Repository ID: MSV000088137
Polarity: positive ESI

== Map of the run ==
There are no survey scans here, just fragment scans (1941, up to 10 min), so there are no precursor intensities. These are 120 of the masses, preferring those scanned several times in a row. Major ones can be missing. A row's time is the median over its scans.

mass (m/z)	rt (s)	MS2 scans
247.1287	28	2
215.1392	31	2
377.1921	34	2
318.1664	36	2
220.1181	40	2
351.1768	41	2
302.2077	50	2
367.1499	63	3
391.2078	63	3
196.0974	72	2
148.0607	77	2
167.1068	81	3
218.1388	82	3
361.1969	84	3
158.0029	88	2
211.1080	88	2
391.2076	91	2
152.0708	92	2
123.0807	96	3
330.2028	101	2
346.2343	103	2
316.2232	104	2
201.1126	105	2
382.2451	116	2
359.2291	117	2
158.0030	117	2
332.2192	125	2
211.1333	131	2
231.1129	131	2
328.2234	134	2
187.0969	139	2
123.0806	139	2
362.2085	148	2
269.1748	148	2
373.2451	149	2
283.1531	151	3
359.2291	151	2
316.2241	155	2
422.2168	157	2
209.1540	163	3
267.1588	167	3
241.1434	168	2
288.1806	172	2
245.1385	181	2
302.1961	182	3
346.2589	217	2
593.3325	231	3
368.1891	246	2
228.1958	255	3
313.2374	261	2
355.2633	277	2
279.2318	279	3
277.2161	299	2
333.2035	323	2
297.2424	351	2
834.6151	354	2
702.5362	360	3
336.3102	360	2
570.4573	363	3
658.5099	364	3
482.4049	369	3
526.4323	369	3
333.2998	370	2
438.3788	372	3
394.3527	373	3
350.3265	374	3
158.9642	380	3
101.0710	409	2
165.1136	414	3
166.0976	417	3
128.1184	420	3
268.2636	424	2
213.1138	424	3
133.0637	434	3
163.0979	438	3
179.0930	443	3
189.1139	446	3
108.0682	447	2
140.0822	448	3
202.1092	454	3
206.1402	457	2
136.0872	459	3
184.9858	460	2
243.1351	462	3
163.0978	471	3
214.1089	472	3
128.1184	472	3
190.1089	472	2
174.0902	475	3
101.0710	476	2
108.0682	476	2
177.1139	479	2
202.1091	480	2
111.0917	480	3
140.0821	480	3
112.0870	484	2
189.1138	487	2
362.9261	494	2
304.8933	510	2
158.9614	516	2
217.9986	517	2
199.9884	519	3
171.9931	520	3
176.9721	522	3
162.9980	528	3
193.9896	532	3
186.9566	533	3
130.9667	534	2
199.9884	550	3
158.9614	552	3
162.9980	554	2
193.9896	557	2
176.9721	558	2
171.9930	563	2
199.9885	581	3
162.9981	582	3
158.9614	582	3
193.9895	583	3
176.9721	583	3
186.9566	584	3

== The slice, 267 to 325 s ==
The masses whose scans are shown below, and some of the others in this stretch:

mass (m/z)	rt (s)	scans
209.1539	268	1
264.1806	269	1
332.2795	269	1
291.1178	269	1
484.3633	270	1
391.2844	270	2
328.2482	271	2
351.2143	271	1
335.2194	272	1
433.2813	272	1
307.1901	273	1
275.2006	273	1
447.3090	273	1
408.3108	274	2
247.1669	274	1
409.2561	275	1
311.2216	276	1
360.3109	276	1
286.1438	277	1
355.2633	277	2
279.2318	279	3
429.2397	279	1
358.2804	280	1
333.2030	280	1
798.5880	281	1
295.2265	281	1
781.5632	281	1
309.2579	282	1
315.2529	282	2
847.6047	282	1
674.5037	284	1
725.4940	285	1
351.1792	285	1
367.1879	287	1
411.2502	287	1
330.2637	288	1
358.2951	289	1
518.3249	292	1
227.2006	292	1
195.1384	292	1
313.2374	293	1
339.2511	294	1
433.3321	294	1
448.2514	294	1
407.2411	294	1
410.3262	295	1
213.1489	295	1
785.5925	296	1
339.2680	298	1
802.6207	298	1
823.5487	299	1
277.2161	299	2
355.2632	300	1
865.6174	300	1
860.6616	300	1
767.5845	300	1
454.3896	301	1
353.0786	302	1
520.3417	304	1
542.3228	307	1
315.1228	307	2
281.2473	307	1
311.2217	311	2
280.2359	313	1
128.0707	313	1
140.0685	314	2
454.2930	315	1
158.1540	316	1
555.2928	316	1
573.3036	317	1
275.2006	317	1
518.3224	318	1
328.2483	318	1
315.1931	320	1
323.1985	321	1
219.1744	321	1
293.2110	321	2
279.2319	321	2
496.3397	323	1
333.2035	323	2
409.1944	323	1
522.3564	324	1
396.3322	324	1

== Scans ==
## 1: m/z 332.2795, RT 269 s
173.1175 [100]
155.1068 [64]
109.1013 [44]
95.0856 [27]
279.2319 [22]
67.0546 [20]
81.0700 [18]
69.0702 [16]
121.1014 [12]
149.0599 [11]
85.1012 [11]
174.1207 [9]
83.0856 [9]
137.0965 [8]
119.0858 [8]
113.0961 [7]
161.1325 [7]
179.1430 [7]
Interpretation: Ion C18H38NO4+, likely [M+NH4]+ of C18H34O4; structure open. Class: Fatty Acyls.
Peak formulas, by exact mass: 67.0546 C5H7+ | 69.0702 C5H9+ | 81.0700 C6H9+ | 83.0856 C6H11+ | 85.1012 C6H13+ | 95.0856 C7H11+ | 109.1013 C8H13+ | 113.0961 C7H13O+ | 119.0858 C9H11+ | 121.1014 C9H13+ | 137.0965 C9H13O+ | 155.1068 C9H15O2+ | 161.1325 C12H17+ | 173.1175 C9H17O3+ | 179.1430 C12H19O+ | 279.2319 C18H31O2+

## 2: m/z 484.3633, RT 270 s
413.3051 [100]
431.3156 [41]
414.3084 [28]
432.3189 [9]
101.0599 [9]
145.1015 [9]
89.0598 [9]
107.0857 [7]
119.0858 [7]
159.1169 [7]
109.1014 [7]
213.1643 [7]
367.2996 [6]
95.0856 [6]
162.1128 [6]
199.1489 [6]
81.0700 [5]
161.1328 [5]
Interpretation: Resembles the [M+NH4]+ spectrum of trihydroxycholestanoic acid (CC(CCCC(C)C1CCC2C3C(O)CC4CC(O)CCC4(C)C3CC(O)C12C)C(=O)O, m/z 468.3684); the precursor differs by +O. Formula C27H46O6, [M+NH4]+. Most simply an extra oxygen (hydroxylated or oxidized form), position undetermined. The scaffold is a hypothesis.
Peak formulas, by exact mass: 81.0700 C6H9+ | 95.0856 C7H11+ | 107.0857 C8H11+ | 109.1014 C8H13+ | 119.0858 C9H11+ | 145.1015 C11H13+ | 159.1169 C12H15+ | 161.1328 C12H17+ | 199.1489 C15H19+ | 213.1643 C16H21+ | 413.3051 C27H41O3+ | 431.3156 C27H43O4+

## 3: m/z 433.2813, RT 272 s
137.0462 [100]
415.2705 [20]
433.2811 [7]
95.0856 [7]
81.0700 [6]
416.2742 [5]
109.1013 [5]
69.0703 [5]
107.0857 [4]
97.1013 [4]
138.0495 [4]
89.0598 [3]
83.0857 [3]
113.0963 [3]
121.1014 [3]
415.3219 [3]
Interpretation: Best ion formula, uncertain: C23H37N4O4+.
Peak formulas, by exact mass: 69.0703 C5H9+ | 81.0700 C6H9+ | 95.0856 C7H11+ | 107.0857 C8H11+ | 109.1013 C8H13+ | 137.0462 C5H5N4O+ | 415.2705 C23H35N4O3+ | 433.2811 precursor

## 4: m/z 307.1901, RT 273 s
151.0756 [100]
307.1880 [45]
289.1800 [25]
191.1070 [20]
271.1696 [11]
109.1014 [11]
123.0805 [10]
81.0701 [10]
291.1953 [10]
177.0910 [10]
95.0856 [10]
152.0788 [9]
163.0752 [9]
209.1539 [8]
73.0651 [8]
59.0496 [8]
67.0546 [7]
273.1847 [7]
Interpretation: Composition C18H27O4+; not identified further.
Peak formulas, by exact mass: 59.0496 C3H7O+ | 67.0546 C5H7+ | 73.0651 C4H9O+ | 81.0701 C6H9+ | 95.0856 C7H11+ | 109.1014 C8H13+ | 123.0805 C8H11O+ | 151.0756 C9H11O2+ | 163.0752 C10H11O2+ | 177.0910 C11H13O2+ | 191.1070 C12H15O2+ | 209.1539 C13H21O2+ | 271.1696 C18H23O2+ | 289.1800 C18H25O3+ | 307.1880 precursor

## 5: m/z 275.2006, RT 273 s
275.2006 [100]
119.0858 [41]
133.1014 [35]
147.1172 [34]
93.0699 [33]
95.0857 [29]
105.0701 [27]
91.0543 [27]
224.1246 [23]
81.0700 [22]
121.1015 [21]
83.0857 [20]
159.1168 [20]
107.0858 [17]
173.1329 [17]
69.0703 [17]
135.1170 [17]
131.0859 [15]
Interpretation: Composition C18H27O2+; not identified further.
Peak formulas, by exact mass: 69.0703 C5H9+ | 81.0700 C6H9+ | 83.0857 C6H11+ | 91.0543 C7H7+ | 93.0699 C7H9+ | 95.0857 C7H11+ | 105.0701 C8H9+ | 107.0858 C8H11+ | 119.0858 C9H11+ | 121.1015 C9H13+ | 131.0859 C10H11+ | 133.1014 C10H13+ | 135.1170 C10H15+ | 147.1172 C11H15+ | 159.1168 C12H15+ | 173.1329 C13H17+ | 275.2006 precursor

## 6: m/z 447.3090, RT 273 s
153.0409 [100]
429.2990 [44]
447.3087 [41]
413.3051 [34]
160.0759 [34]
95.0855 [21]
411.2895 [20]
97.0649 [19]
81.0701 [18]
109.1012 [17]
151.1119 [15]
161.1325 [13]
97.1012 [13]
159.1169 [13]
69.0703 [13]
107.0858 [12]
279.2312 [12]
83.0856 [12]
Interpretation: Best ion formula, uncertain: C27H43O5+. This scan alone may not settle the call.
Peak formulas, by exact mass: 69.0703 C5H9+ | 81.0701 C6H9+ | 83.0856 C6H11+ | 95.0855 C7H11+ | 97.0649 C6H9O+ | 97.1012 C7H13+ | 107.0858 C8H11+ | 109.1012 C8H13+ | 151.1119 C10H15O+ | 159.1169 C12H15+ | 161.1325 C12H17+ | 279.2312 C18H31O2+ | 411.2895 C27H39O3+ | 429.2990 C27H41O4+ | 447.3087 precursor

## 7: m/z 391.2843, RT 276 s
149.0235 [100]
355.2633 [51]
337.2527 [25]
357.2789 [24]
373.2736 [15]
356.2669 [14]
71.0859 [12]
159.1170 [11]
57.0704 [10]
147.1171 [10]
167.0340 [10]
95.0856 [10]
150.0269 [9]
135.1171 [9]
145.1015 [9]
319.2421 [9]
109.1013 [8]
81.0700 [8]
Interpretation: Composition C24H39O4+; not identified further. Class: Steroids and steroid derivatives.
Peak formulas, by exact mass: 57.0704 C4H9+ | 71.0859 C5H11+ | 81.0700 C6H9+ | 95.0856 C7H11+ | 109.1013 C8H13+ | 135.1171 C10H15+ | 145.1015 C11H13+ | 147.1171 C11H15+ | 149.0235 C8H5O3+ | 159.1170 C12H15+ | 167.0340 C8H7O4+ | 319.2421 C24H31+ | 337.2527 C24H33O+ | 355.2633 C24H35O2+ | 373.2736 C24H37O3+

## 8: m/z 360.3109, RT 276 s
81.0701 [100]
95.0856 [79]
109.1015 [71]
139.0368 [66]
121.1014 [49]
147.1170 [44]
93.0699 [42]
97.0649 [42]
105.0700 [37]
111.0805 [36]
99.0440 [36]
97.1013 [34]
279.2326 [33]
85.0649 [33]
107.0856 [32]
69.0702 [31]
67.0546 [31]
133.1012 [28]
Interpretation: Best ion formula, uncertain: C20H42NO4+. This scan alone may not settle the call.
Peak formulas, by exact mass: 67.0546 C5H7+ | 69.0702 C5H9+ | 81.0701 C6H9+ | 85.0649 C5H9O+ | 93.0699 C7H9+ | 95.0856 C7H11+ | 97.0649 C6H9O+ | 97.1013 C7H13+ | 99.0440 C5H7O2+ | 105.0700 C8H9+ | 107.0856 C8H11+ | 109.1015 C8H13+ | 111.0805 C7H11O+ | 121.1014 C9H13+ | 133.1012 C10H13+ | 147.1170 C11H15+ | 279.2326 C18H31O2+

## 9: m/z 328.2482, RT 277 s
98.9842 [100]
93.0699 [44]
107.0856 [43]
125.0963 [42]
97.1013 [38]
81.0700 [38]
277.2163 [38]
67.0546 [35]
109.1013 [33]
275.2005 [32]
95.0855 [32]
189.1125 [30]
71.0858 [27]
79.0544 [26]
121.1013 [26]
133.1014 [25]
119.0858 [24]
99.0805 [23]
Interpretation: Ion C18H34NO4+, likely [M+NH4]+ of C18H30O4; structure open.
Peak formulas, by exact mass: 67.0546 C5H7+ | 71.0858 C5H11+ | 79.0544 C6H7+ | 81.0700 C6H9+ | 93.0699 C7H9+ | 95.0855 C7H11+ | 97.1013 C7H13+ | 99.0805 C6H11O+ | 107.0856 C8H11+ | 109.1013 C8H13+ | 119.0858 C9H11+ | 121.1013 C9H13+ | 125.0963 C8H13O+ | 133.1014 C10H13+ | 189.1125 C9H17O4+ | 275.2005 C18H27O2+

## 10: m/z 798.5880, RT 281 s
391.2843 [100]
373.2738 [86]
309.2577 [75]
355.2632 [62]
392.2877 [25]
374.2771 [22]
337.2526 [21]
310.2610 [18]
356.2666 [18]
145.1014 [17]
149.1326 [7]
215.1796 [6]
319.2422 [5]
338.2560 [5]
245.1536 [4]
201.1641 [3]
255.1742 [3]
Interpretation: [2M+NH4]+ of C24H38O4; probably 12-Ketolithocholic acid, CC(CCC(=O)O)C1CCC2C3CCC4CC(O)CCC4(C)C3CC(=O)C12C or a near isomer. Class: Steroids and steroid derivatives. Another ion of the same compound would help confirm this.
Peak formulas, by exact mass: 145.1014 C11H13+ | 149.1326 C11H17+ | 215.1796 C16H23+ | 245.1536 C16H21O2+ | 309.2577 C23H33+ | 319.2422 C24H31+ | 337.2526 C24H33O+ | 355.2632 C24H35O2+ | 373.2738 C24H37O3+ | 391.2843 C24H39O4+

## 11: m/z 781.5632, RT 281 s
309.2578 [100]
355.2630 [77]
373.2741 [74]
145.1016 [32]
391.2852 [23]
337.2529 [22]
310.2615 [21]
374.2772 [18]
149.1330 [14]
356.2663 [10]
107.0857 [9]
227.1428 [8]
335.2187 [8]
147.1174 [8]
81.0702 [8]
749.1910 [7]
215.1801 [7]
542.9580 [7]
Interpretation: Appears at about the same time as scan 10, and the two masses fit one molecule, C24H38O4, as [2M+NH4]+ there and [2M+H]+ here. So this ion is probably C48H77O8+.
Peak formulas, by exact mass: 81.0702 C6H9+ | 107.0857 C8H11+ | 145.1016 C11H13+ | 147.1174 C11H15+ | 149.1330 C11H17+ | 215.1801 C16H23+ | 227.1428 C16H19O+ | 309.2578 C23H33+ | 337.2529 C24H33O+ | 355.2630 C24H35O2+ | 373.2741 C24H37O3+ | 391.2852 C24H39O4+

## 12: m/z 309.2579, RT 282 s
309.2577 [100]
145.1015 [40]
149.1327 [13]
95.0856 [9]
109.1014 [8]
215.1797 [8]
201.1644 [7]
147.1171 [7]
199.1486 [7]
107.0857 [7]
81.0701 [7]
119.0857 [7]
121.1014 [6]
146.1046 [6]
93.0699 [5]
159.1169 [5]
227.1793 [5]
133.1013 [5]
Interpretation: Composition C23H33+; not identified further. Possibly formed in the source.
Peak formulas, by exact mass: 81.0701 C6H9+ | 93.0699 C7H9+ | 95.0856 C7H11+ | 107.0857 C8H11+ | 109.1014 C8H13+ | 119.0857 C9H11+ | 121.1014 C9H13+ | 133.1013 C10H13+ | 145.1015 C11H13+ | 147.1171 C11H15+ | 149.1327 C11H17+ | 159.1169 C12H15+ | 199.1486 C15H19+ | 201.1644 C15H21+ | 215.1797 C16H23+ | 227.1793 C17H23+ | 309.2577 precursor

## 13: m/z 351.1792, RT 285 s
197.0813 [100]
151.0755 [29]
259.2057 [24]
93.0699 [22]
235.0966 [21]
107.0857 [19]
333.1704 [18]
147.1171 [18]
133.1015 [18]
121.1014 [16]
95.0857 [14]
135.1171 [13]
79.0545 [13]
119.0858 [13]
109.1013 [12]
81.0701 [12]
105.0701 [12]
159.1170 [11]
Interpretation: Best ion formula, uncertain: C19H27O6+.
Peak formulas, by exact mass: 79.0545 C6H7+ | 81.0701 C6H9+ | 93.0699 C7H9+ | 95.0857 C7H11+ | 105.0701 C8H9+ | 107.0857 C8H11+ | 109.1013 C8H13+ | 119.0858 C9H11+ | 121.1014 C9H13+ | 133.1015 C10H13+ | 135.1171 C10H15+ | 147.1171 C11H15+ | 151.0755 C9H11O2+ | 159.1170 C12H15+ | 197.0813 C10H13O4+ | 235.0966 C13H15O4+ | 333.1704 C19H25O5+

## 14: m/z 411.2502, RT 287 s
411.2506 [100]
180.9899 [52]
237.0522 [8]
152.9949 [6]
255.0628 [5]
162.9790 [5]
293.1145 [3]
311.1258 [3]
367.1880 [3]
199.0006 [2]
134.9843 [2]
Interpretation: Ion C24H36NaO4+, likely [M+Na]+ of C24H36O4; structure open. Class: Steroids and steroid derivatives. Another ion of the same compound would help confirm this.
Peak formulas, by exact mass: 255.0628 C13H12NaO4+ | 311.1258 C17H20NaO4+ | 367.1880 C21H28NaO4+ | 411.2506 precursor

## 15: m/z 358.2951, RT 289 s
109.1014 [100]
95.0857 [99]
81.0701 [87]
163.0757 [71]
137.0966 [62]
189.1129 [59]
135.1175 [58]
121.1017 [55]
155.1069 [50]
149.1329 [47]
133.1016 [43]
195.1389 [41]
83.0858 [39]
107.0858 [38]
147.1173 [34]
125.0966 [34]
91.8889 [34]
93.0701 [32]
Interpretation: Composition C20H40NO4+; not identified further.
Peak formulas, by exact mass: 81.0701 C6H9+ | 83.0858 C6H11+ | 93.0701 C7H9+ | 95.0857 C7H11+ | 107.0858 C8H11+ | 109.1014 C8H13+ | 121.1017 C9H13+ | 125.0966 C8H13O+ | 133.1016 C10H13+ | 135.1175 C10H15+ | 137.0966 C9H13O+ | 147.1173 C11H15+ | 149.1329 C11H17+ | 155.1069 C9H15O2+ | 163.0757 C10H11O2+ | 189.1129 C9H17O4+ | 195.1389 C12H19O2+

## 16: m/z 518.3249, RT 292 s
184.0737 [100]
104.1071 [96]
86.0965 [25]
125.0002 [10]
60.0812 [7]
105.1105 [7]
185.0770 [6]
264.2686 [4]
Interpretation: LPC 18:3, C26H48NO7P, [M+H]+; lysophosphatidylcholine by its class-specific fragments.
Peak formulas, by exact mass: 60.0812 C3H10N+ | 86.0965 C5H12N+ | 104.1071 C5H14NO+ | 125.0002 C2H6O4P+ | 184.0737 C5H15NO4P+

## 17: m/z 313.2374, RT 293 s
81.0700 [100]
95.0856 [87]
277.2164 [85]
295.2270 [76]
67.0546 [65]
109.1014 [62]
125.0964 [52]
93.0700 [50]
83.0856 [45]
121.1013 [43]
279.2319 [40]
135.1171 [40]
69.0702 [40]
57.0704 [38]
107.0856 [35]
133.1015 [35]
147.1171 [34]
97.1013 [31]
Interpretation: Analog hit: FA 18:2;O | [M+H]+ | delta +15.9949 | +O. That gives C18H32O4 ([M+H]+). Most simply an extra oxygen (hydroxylated or oxidized form), position undetermined. Treat the relationship as a lead only.
Peak formulas, by exact mass: 57.0704 C4H9+ | 67.0546 C5H7+ | 69.0702 C5H9+ | 81.0700 C6H9+ | 83.0856 C6H11+ | 93.0700 C7H9+ | 95.0856 C7H11+ | 97.1013 C7H13+ | 107.0856 C8H11+ | 109.1014 C8H13+ | 121.1013 C9H13+ | 125.0964 C8H13O+ | 133.1015 C10H13+ | 135.1171 C10H15+ | 147.1171 C11H15+ | 277.2164 C18H29O2+ | 295.2270 C18H31O3+

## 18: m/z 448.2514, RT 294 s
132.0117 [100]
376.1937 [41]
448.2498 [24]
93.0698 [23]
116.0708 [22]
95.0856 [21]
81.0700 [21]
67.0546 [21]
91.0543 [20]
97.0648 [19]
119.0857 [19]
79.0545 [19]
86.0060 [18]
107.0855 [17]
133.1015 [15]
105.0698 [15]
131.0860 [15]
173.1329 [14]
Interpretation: Formula C25H37NO4S ([M+H]+), rings plus double bonds: 8. No structure assigned.
Peak formulas, by exact mass: 67.0546 C5H7+ | 79.0545 C6H7+ | 81.0700 C6H9+ | 86.0060 C3H4NS+ | 91.0543 C7H7+ | 93.0698 C7H9+ | 95.0856 C7H11+ | 97.0648 C6H9O+ | 105.0698 C8H9+ | 107.0855 C8H11+ | 116.0708 C5H10NO2+ | 119.0857 C9H11+ | 131.0860 C10H11+ | 132.0117 C4H6NO2S+ | 133.1015 C10H13+ | 173.1329 C13H17+ | 376.1937 C21H30NO3S+ | 448.2498 precursor

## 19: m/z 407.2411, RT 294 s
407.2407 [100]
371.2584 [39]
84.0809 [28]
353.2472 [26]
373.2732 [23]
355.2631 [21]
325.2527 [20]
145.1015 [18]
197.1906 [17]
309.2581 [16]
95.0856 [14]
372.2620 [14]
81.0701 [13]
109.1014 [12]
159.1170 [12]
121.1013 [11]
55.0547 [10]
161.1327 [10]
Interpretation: Small ions: 161.1327 C12H17+, 159.1170 C12H15+, 145.1015 C11H13+, 121.1013 C9H13+, 109.1014 C8H13+, 95.0856 C7H11+, 84.0809 C5H10N+, 81.0701 C6H9+, 55.0547 C4H7+. Possible markers: 84.0809 (lysine or pipecolate immonium).

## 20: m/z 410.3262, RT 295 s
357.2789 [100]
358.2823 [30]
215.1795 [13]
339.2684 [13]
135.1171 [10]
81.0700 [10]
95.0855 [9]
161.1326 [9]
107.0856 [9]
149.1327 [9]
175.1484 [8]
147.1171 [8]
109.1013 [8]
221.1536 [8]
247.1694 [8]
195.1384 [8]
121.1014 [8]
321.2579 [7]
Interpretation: Neutral formula C24H40O4 ([M+NH4]+); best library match Deoxycholic acid, SMILES C(=O)(O)CCC(C)C1CCC2C3CCC4CC(O)CCC4(C)C3CC(O)C12C. The spectrum does not separate it from ChenoDeoxyCholic acid (CC(CCC(=O)O)C1CCC2C3C(O)CC4CC(O)CCC4(C)C3CCC12C).
Peak formulas, by exact mass: 81.0700 C6H9+ | 95.0855 C7H11+ | 107.0856 C8H11+ | 109.1013 C8H13+ | 121.1014 C9H13+ | 135.1171 C10H15+ | 147.1171 C11H15+ | 149.1327 C11H17+ | 161.1326 C12H17+ | 175.1484 C13H19+ | 195.1384 C12H19O2+ | 215.1795 C16H23+ | 221.1536 C14H21O2+ | 321.2579 C24H33+ | 339.2684 C24H35O+ | 357.2789 C24H37O2+

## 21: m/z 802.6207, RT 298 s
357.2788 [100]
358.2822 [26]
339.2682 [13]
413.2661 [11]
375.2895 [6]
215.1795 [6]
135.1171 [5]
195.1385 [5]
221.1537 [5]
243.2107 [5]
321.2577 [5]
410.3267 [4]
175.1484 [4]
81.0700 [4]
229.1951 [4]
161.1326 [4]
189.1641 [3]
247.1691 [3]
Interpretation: Comes out with scan 20, and the two masses fit one molecule, C24H40O4, as [M+NH4]+ there and [2M+NH4]+ here. So this ion is probably C48H84NO8+.
Peak formulas, by exact mass: 81.0700 C6H9+ | 135.1171 C10H15+ | 175.1484 C13H19+ | 195.1385 C12H19O2+ | 215.1795 C16H23+ | 221.1537 C14H21O2+ | 243.2107 C18H27+ | 321.2577 C24H33+ | 339.2682 C24H35O+ | 357.2788 C24H37O2+ | 375.2895 C24H39O3+ | 410.3267 C24H44NO4+

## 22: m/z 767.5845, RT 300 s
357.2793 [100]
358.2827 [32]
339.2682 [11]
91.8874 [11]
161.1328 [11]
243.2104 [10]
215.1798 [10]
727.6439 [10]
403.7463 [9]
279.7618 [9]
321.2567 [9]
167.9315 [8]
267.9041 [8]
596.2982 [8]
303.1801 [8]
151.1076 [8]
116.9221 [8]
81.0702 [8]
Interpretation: Best ion formula, uncertain: C48H79O7+.
Peak formulas, by exact mass: 81.0702 C6H9+ | 161.1328 C12H17+ | 215.1798 C16H23+ | 243.2104 C18H27+ | 303.1801 C15H27O6+ | 339.2682 C24H35O+ | 357.2793 C24H37O2+

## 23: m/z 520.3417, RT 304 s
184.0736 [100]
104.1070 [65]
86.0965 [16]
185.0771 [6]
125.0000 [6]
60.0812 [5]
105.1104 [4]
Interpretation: LPC 18:2, C26H50NO7P, [M+H]+; lysophosphatidylcholine by its class-specific fragments. The chain is known only by its carbons and double bonds.
Peak formulas, by exact mass: 60.0812 C3H10N+ | 86.0965 C5H12N+ | 104.1070 C5H14NO+ | 125.0000 C2H6O4P+ | 184.0736 C5H15NO4P+

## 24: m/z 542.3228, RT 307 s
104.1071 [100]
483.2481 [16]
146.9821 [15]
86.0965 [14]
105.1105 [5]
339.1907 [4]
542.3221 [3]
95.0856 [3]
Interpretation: Comes out with scan 23, and the two masses fit one molecule, C26H50NO7P, as [M+H]+ there and [M+Na]+ here. That would make the ion C26H50NNaO7P+.
Peak formulas, by exact mass: 86.0965 C5H12N+ | 104.1071 C5H14NO+ | 146.9821 C2H5NaO4P+ | 483.2481 C23H41NaO7P+ | 542.3221 precursor

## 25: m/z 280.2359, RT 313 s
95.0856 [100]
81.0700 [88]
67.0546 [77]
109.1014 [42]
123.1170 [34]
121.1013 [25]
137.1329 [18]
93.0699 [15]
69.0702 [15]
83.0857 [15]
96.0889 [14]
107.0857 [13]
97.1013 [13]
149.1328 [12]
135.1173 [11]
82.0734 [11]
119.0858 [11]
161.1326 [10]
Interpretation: Best ion formula, uncertain: C18H31O2+. The selected precursor is its M+1 isotope peak.

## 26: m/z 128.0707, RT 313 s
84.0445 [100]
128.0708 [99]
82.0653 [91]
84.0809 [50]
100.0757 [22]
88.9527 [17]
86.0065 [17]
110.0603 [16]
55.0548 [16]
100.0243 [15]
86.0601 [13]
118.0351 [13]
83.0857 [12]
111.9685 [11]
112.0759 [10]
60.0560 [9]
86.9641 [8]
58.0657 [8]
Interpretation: Composition C6H10NO2+; not identified further.
Peak formulas, by exact mass: 55.0548 C4H7+ | 58.0657 C3H8N+ | 82.0653 C5H8N+ | 84.0445 C4H6NO+ | 84.0809 C5H10N+ | 86.0601 C4H8NO+ | 100.0757 C5H10NO+ | 110.0603 C6H8NO+ | 128.0708 precursor
Structure candidates for C6H11NO3 [M+H-H2O]+, most likely first: Allysine, NC(CCCC=O)C(=O)O (0.07) | 5-oxo-norleucine, CC(=O)CCC(N)C(=O)O (0.04) | 4-amino-5-oxohexanoic acid, CC(=O)C(N)CCC(=O)O (0.04) | other (0.85)

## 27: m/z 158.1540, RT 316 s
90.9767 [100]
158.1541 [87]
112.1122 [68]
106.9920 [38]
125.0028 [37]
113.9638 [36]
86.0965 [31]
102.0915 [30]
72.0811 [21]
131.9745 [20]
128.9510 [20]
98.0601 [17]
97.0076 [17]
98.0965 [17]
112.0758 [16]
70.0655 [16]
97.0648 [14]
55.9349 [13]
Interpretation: Best ion formula, uncertain: C9H20NO+.

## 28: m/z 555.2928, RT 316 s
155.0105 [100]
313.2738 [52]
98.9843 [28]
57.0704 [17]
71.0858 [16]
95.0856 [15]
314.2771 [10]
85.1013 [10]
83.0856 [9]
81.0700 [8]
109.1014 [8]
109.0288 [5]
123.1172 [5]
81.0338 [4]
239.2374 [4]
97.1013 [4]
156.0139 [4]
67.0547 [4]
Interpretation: Likely the lipid LPI 16:0 (C25H49O12P, [M+H-H2O]+).
Peak formulas, by exact mass: 57.0704 C4H9+ | 67.0547 C5H7+ | 71.0858 C5H11+ | 81.0338 C5H5O+ | 81.0700 C6H9+ | 83.0856 C6H11+ | 85.1013 C6H13+ | 95.0856 C7H11+ | 97.1013 C7H13+ | 98.9843 H4O4P+ | 109.0288 C6H5O2+ | 109.1014 C8H13+ | 123.1172 C9H15+ | 155.0105 C3H8O5P+ | 239.2374 C16H31O+ | 313.2738 C19H37O3+

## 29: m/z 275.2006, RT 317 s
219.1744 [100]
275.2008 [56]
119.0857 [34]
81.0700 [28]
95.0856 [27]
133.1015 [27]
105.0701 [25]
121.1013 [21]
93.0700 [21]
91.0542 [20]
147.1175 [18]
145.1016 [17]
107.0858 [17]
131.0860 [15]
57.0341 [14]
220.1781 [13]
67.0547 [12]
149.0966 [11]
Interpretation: Composition C18H27O2+; not identified further.
Peak formulas, by exact mass: 57.0341 C3H5O+ | 67.0547 C5H7+ | 81.0700 C6H9+ | 91.0542 C7H7+ | 93.0700 C7H9+ | 95.0856 C7H11+ | 105.0701 C8H9+ | 107.0858 C8H11+ | 119.0857 C9H11+ | 121.1013 C9H13+ | 131.0860 C10H11+ | 133.1015 C10H13+ | 145.1016 C11H13+ | 147.1175 C11H15+ | 149.0966 C10H13O+ | 219.1744 C15H23O+ | 275.2008 precursor

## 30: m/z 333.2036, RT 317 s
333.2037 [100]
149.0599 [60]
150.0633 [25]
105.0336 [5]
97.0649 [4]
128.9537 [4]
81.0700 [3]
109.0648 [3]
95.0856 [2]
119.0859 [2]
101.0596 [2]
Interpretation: Best ion formula, uncertain: C18H30NaO4+. Another ion of the same compound would help confirm this.
Peak formulas, by exact mass: 81.0700 C6H9+ | 95.0856 C7H11+ | 97.0649 C6H9O+ | 105.0336 C7H5O+ | 109.0648 C7H9O+ | 149.0599 C9H9O2+ | 333.2037 precursor

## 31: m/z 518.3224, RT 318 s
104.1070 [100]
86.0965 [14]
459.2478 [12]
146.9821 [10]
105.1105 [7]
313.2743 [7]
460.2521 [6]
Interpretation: C24H50NO7P, seen as [M+Na]+: LPC 16:0. Branching and the place of the chain on the backbone are not determined.
Peak formulas, by exact mass: 86.0965 C5H12N+ | 104.1070 C5H14NO+ | 146.9821 C2H5NaO4P+ | 313.2743 C19H37O3+ | 459.2478 C21H41NaO7P+

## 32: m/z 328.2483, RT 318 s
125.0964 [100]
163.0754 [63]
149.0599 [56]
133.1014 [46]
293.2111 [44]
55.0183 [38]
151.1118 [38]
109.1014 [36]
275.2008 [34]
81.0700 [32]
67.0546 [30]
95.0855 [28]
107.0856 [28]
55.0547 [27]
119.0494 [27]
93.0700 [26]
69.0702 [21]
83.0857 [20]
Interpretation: Composition C18H34NO4+; not identified further.
Peak formulas, by exact mass: 55.0183 C3H3O+ | 55.0547 C4H7+ | 67.0546 C5H7+ | 69.0702 C5H9+ | 81.0700 C6H9+ | 83.0857 C6H11+ | 93.0700 C7H9+ | 95.0855 C7H11+ | 107.0856 C8H11+ | 109.1014 C8H13+ | 119.0494 C8H7O+ | 125.0964 C8H13O+ | 133.1014 C10H13+ | 149.0599 C9H9O2+ | 151.1118 C10H15O+ | 163.0754 C10H11O2+ | 275.2008 C18H27O2+ | 293.2111 C18H29O3+

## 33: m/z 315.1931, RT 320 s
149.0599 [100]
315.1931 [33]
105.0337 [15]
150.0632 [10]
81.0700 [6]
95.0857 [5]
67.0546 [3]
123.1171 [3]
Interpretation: Composition C18H28NaO3+; not identified further. Another ion of the same compound would help confirm this.
Peak formulas, by exact mass: 81.0700 C6H9+ | 95.0857 C7H11+ | 105.0337 C7H5O+ | 149.0599 C9H9O2+ | 315.1931 precursor

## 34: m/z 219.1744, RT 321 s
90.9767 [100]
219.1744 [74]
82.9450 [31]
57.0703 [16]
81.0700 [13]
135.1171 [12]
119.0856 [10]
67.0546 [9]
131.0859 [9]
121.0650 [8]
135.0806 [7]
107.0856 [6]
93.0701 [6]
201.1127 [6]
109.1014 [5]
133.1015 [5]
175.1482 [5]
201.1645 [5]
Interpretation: Best ion formula, uncertain: C15H23O+. Much of the strong signal is not assigned to this ion.

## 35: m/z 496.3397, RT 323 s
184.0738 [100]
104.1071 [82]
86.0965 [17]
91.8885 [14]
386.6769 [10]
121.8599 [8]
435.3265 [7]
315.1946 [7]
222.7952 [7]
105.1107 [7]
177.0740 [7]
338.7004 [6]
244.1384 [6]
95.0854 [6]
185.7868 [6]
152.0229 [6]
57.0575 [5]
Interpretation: Appears at about the same time as scan 31, and together they fit one molecule, C24H50NO7P, as [M+Na]+ there and [M+H]+ here. lysophosphatidylcholine; LPC 16:0; C24H50NO7P; [M+H]+.
Peak formulas, by exact mass: 86.0965 C5H12N+ | 95.0854 C7H11+ | 104.1071 C5H14NO+ | 184.0738 C5H15NO4P+ | 315.1946 C13H32O6P+

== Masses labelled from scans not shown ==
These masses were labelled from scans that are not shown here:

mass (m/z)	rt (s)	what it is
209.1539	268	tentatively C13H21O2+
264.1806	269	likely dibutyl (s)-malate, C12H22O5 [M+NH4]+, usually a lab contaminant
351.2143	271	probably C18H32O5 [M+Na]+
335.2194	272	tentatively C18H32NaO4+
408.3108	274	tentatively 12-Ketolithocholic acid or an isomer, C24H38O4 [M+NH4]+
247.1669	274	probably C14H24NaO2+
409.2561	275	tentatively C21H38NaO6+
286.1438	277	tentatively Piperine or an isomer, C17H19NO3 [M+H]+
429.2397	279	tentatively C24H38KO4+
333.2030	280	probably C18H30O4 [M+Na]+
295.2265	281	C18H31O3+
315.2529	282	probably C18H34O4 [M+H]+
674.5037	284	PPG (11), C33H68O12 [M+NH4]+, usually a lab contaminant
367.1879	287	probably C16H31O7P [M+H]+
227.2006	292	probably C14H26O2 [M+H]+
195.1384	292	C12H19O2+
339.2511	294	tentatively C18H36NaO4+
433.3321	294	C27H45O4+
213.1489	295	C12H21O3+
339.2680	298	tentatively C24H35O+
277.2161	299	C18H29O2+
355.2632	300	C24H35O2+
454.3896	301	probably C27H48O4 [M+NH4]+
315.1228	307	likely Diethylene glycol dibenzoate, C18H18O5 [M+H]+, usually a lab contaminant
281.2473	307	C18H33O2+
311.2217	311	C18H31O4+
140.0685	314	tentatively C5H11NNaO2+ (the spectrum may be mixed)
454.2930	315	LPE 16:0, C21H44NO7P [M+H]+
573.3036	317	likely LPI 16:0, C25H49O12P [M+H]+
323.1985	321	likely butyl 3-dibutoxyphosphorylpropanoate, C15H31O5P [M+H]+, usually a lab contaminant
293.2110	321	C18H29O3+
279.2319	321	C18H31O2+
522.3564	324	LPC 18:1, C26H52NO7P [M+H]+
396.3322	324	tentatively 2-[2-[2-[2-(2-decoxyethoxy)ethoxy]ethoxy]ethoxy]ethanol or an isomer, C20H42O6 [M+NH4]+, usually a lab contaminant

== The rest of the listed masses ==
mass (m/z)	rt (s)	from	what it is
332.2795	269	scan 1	probably C18H34O4 [M+NH4]+
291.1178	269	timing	probably [M+2Na-H]+ of the molecule that gives 264.1806 (likely dibutyl (s)-malate), usually a lab contaminant
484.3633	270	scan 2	probably C27H46O6 [M+NH4]+
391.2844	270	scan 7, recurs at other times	C24H39O4+ (perhaps background, or a peak's tail)
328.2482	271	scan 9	probably C18H30O4 [M+NH4]+
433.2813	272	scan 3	tentatively C23H37N4O4+
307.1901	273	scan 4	C18H27O4+
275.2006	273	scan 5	C18H27O2+
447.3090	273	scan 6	tentatively C27H43O5+
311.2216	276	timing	probably [M+H]+ of the molecule that gives 333.2030 (C18H30O4)
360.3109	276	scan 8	tentatively C20H42NO4+
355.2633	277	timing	probably [M+H-2H2O]+ of the molecule that gives 798.5880 (likely 12-Ketolithocholic acid or an isomer)
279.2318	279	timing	probably [M+H-2H2O]+ of the molecule that gives 315.2529 (C18H34O4)
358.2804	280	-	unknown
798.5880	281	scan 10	likely 12-Ketolithocholic acid or an isomer, C24H38O4 [2M+NH4]+
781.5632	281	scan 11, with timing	probably [2M+H]+ of the molecule that gives 798.5880 (likely 12-Ketolithocholic acid or an isomer)
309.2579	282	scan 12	probably C23H33+
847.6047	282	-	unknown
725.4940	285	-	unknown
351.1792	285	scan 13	tentatively C19H27O6+
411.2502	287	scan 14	probably C24H36O4 [M+Na]+
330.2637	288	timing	probably [M+NH4]+ of the molecule that gives 313.2374 (C18H32O4)
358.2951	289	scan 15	C20H40NO4+
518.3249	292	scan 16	LPC 18:3, C26H48NO7P [M+H]+
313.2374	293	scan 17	probably C18H32O4 [M+H]+
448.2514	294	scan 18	probably C25H37NO4S [M+H]+
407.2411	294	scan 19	unknown
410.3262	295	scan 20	putatively Deoxycholic acid or an isomer, C24H40O4 [M+NH4]+
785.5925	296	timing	probably [2M+H]+ of the molecule that gives 410.3262 (putatively Deoxycholic acid or an isomer)
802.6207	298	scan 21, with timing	probably [2M+NH4]+ of the molecule that gives 410.3262 (putatively Deoxycholic acid or an isomer)
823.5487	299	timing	probably [2M+K]+ of the molecule that gives 410.3262 (putatively Deoxycholic acid or an isomer)
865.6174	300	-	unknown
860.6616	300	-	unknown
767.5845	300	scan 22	tentatively C48H79O7+
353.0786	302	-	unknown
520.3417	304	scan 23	LPC 18:2, C26H50NO7P [M+H]+
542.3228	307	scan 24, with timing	probably [M+Na]+ of the molecule that gives 520.3417 (LPC 18:2)
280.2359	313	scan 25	perhaps an isotope peak of C18H31O2+
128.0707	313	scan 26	C6H10NO2+
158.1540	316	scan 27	tentatively C9H20NO+
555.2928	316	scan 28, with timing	probably [M+H-H2O]+ of the molecule that gives 573.3036 (likely LPI 16:0)
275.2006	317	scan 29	C18H27O2+
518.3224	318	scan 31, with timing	probably [M+Na]+ of the molecule that gives 496.3397 (LPC 16:0)
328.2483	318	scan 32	C18H34NO4+
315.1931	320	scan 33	probably C18H28NaO3+
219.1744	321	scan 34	tentatively C15H23O+ (the spectrum may be mixed)
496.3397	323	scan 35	LPC 16:0, C24H50NO7P [M+H]+
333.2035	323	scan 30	tentatively C18H30NaO4+
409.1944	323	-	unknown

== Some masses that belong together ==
- At 269 s, 2 masses probably come from one molecule, likely dibutyl (s)-malate (C12H22O5), usually a lab contaminant: 264.1806 [M+NH4]+ and 291.1178 [M+2Na-H]+.
- At 280 s, 2 masses probably come from one molecule, C18H30O4: 333.2030 [M+Na]+ and 311.2216 [M+H]+.
- At 281 s, 3 masses probably come from one molecule, likely 12-Ketolithocholic acid or an isomer (C24H38O4): 798.5880 [2M+NH4]+, 355.2633 [M+H-2H2O]+ and 781.5632 [2M+H]+.
- At 282 s, 2 masses probably come from one molecule, C18H34O4: 315.2529 [M+H]+ and 279.2318 [M+H-2H2O]+.
- At 293 s, 2 masses probably come from one molecule, C18H32O4: 313.2374 [M+H]+ and 330.2637 [M+NH4]+.
- At 295 s, 4 masses probably come from one molecule, putatively Deoxycholic acid or an isomer (C24H40O4): 410.3262 [M+NH4]+, 785.5925 [2M+H]+, 802.6207 [2M+NH4]+ and 823.5487 [2M+K]+.
- At 304 s, 2 masses probably come from one molecule, LPC 18:2 (C26H50NO7P): 520.3417 [M+H]+ and 542.3228 [M+Na]+.
- At 317 s, 2 masses probably come from one molecule, likely LPI 16:0 (C25H49O12P): 573.3036 [M+H]+ and 555.2928 [M+H-H2O]+.
- At 323 s, 2 masses probably come from one molecule, LPC 16:0 (C24H50NO7P): 496.3397 [M+H]+ and 518.3224 [M+Na]+.